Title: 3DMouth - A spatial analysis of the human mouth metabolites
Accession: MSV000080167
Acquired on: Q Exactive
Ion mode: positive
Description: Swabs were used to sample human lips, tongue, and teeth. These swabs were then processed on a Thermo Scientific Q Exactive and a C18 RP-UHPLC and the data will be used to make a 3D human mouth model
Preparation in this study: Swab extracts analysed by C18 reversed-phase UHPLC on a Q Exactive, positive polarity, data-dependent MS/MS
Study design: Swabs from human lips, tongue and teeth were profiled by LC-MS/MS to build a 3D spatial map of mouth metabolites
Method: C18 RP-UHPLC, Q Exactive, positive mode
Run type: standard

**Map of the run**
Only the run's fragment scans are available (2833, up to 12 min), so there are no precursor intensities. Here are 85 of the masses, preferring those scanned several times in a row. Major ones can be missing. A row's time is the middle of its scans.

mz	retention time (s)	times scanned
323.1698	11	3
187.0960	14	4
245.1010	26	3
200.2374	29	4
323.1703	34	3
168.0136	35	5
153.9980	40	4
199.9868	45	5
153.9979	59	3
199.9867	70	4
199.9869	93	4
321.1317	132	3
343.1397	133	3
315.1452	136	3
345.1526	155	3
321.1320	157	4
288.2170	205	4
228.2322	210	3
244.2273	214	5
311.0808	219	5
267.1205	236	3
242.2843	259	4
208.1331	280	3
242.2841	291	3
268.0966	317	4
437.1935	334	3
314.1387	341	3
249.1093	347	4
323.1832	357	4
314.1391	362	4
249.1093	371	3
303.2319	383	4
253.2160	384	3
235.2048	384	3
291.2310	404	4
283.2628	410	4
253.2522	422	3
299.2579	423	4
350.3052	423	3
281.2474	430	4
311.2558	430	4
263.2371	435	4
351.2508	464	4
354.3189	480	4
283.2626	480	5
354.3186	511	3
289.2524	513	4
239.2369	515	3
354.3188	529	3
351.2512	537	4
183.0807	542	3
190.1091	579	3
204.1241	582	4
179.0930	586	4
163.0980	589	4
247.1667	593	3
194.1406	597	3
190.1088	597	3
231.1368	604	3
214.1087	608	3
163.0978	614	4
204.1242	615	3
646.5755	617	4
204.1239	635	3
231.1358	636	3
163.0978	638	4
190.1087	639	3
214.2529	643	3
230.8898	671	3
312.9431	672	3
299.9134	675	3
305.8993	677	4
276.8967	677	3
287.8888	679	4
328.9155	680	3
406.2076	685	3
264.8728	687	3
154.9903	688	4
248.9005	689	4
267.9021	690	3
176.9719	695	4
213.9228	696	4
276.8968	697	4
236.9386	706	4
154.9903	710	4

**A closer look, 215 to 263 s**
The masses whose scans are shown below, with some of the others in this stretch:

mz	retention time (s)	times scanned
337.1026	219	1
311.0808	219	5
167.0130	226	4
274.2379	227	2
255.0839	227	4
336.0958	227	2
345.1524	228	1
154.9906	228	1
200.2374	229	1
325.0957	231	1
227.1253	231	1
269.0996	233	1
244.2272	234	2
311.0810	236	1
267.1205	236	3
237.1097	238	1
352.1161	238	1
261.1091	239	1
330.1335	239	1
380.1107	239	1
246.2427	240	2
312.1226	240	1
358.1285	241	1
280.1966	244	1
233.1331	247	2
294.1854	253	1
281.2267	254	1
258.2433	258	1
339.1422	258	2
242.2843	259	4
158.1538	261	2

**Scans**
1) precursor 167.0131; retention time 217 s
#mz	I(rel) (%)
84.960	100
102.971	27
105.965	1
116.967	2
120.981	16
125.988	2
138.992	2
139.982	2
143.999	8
Reads as inorganic or metal-containing ion. Estimated probability 0.80.

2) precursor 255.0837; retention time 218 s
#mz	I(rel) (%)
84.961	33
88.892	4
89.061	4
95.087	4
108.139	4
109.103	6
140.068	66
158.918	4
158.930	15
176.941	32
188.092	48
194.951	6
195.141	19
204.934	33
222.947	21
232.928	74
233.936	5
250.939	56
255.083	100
Low-mass fragments fit 95.087 C7H11+, 89.061 C4H9O2+.

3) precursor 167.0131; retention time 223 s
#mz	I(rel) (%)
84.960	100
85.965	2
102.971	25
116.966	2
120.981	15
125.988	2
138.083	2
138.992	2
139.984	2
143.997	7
Reads as inorganic or metal-containing ion. Estimated probability 0.80.

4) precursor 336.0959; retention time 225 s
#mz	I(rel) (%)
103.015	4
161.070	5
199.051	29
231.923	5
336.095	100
C16H15N3NaO4+; most likely C16H15N3O4 as [M+Na]+. No structure assigned. A better scan would help confirm this. Estimated probability 0.90.
Fragment ions:
- 161.070: C7H10N2NaO+
- 199.051: C11H7N2O2+
- 336.095: C16H15N3NaO4+ (precursor)

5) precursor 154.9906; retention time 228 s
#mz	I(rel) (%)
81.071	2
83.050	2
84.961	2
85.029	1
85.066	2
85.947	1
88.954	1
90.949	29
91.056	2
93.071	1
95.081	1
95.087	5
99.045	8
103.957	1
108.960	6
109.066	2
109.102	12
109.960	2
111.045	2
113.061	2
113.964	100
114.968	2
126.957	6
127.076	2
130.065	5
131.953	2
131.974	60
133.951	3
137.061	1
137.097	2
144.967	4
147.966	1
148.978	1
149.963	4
Reads as iron adduct ion (FeC4H7N2O+). Estimated probability 0.92.

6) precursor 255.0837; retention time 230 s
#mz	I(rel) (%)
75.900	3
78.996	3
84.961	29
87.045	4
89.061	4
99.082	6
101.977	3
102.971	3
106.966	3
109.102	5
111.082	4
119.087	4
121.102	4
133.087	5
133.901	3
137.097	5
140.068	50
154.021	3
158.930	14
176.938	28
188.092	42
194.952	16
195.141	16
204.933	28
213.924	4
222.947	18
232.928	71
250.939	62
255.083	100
Tentative composition C10H16NaO6+. This ion alone may not settle the call. Some main peaks are unassigned, so the spectrum may be mixed.

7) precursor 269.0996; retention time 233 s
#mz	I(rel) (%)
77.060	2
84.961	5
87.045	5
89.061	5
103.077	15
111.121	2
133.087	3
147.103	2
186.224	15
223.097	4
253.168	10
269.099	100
Low-mass fragments fit 103.077 C5H11O2+, 89.061 C4H9O2+, 87.045 C4H7O2+, 77.060 C3H9O2+.

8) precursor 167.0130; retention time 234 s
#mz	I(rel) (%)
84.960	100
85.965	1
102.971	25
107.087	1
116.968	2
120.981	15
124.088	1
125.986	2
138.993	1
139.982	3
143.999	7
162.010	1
Reads as inorganic or metal-containing ion. Estimated probability 0.80.

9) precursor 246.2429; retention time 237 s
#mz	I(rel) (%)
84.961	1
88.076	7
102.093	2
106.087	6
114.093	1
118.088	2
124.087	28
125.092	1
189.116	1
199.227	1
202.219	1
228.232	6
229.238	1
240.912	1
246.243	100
Composition C14H32NO2+; not identified further.

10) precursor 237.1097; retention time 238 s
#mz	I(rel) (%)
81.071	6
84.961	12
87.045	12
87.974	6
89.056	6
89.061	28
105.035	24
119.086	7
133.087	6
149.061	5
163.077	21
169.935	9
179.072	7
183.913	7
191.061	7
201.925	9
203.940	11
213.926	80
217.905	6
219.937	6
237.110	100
Tentative composition C11H18NaO4+. This ion alone may not settle the call.

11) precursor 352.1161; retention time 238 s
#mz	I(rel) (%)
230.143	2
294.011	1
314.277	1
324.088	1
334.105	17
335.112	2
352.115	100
Composition C18H19NNaO5+; not identified further. A better scan would help confirm this. Estimated probability 0.94.
Fragment ions:
- 324.088: C16H15NNaO5+
- 334.105: C18H17NNaO4+
- 352.115: C18H19NNaO5+ (precursor)

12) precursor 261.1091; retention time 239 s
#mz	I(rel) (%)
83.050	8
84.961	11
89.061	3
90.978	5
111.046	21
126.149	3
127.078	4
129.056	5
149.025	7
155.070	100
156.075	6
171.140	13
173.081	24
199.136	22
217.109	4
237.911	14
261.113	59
Low-mass fragments fit 111.046 C6H7O2+, 83.050 C5H7O+. Candidate ion formulas, none certain: C10H17N2O6+ 0.25.

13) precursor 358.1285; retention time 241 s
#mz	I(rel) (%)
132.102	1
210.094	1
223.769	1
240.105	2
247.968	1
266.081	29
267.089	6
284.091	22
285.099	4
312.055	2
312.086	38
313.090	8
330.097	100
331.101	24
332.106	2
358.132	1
C19H20NO6+; most likely C19H19NO6 as [M+H]+. No structure assigned. Estimated probability 0.88.
Fragment ions:
- 266.081: C16H12NO3+
- 267.089: C13H15O6+
- 284.091: C16H14NO4+
- 312.086: C17H14NO5+
- 330.097: C17H16NO6+
- 358.132: C19H20NO6+ (precursor)
Chance of each structure for C19H19NO6 [M+H]+:
- 0.10 CCOC(=O)c1cn2c(cc1=O)-c1cc3c(cc1CC2)OCC(O)CO3
- 0.90 something else

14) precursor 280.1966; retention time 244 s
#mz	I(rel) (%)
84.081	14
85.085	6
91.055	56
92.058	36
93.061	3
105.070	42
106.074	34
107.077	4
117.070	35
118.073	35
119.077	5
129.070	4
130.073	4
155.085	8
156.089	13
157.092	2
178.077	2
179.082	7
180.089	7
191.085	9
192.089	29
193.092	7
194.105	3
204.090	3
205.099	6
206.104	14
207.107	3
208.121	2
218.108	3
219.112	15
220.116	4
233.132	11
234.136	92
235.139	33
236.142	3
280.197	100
Tentative composition C20H24N+. The selected precursor is its M+2 isotope peak.

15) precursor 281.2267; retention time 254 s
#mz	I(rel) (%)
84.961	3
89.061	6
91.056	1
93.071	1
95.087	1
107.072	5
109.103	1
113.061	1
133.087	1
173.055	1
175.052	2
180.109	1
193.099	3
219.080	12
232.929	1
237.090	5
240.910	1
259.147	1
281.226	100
Low-mass fragments fit 109.103 C8H13+, 95.087 C7H11+, 93.071 C7H9+.

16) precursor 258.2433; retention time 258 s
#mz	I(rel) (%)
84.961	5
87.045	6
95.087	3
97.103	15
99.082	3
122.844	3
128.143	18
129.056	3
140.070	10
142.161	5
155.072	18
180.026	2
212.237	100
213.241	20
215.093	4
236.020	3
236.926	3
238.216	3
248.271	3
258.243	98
C15H32NO2+; most likely C15H31NO2 as [M+H]+. No structure assigned. A better scan would help confirm this. Estimated probability 0.93.
Fragment ions:
- 87.045: C4H7O2+
- 97.103: C7H13+
- 128.143: C8H18N+
- 142.161: C9H20N+
- 212.237: C14H30N+
- 258.243: C15H32NO2+ (precursor)
Chance of each structure for C15H31NO2 [M+H]+:
- 0.25 2-aminopentadecanoic acid, CCCCCCCCCCCCCC(N)C(=O)O
- 0.75 something else

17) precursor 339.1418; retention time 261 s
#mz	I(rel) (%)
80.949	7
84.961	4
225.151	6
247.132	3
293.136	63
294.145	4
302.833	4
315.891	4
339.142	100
Tentative composition C15H24NaO7+. Estimated probability 0.58.
Fragment ions:
- 225.151: C13H21O3+
- 293.136: C14H22NaO5+
- 339.142: C15H24NaO7+ (precursor)

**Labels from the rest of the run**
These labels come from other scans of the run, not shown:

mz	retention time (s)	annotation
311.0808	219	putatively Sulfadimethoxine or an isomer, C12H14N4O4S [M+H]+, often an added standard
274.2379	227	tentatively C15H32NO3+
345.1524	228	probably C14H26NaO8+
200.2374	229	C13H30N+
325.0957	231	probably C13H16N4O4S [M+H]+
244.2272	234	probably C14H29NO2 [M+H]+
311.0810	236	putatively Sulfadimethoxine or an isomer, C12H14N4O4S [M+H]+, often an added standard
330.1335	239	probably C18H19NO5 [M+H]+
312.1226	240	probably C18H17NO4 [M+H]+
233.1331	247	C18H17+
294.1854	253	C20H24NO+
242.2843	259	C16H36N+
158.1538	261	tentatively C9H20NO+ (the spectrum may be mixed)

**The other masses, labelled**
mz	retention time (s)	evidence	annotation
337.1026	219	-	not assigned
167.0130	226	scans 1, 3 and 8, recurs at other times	probably an inorganic or metal-containing ion (perhaps background, or a peak's tail)
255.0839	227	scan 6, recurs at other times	tentatively C10H16NaO6+ (the spectrum may be mixed) (perhaps background, or a peak's tail)
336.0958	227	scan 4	probably C16H15N3O4 [M+Na]+
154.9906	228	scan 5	probably an iron adduct ion
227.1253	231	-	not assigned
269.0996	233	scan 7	not assigned
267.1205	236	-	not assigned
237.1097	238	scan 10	tentatively C11H18NaO4+
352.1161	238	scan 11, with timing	probably [M+Na]+ of the molecule that gives 330.1335 (C18H19NO5)
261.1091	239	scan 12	not assigned
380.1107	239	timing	probably [M+Na]+ of the molecule that gives 358.1285 (C19H19NO6)
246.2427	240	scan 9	probably C14H32NO2+
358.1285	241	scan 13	probably C19H19NO6 [M+H]+
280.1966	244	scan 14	perhaps an isotope peak of C20H24N+
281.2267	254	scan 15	not assigned
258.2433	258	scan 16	probably C15H31NO2 [M+H]+
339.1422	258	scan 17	tentatively C15H24NaO7+

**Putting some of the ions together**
- At 239 s, 2 masses probably come from one molecule, C18H19NO5: 330.1335 [M+H]+ and 352.1161 [M+Na]+.
- At 241 s, 2 masses probably come from one molecule, C19H19NO6: 358.1285 [M+H]+ and 380.1107 [M+Na]+.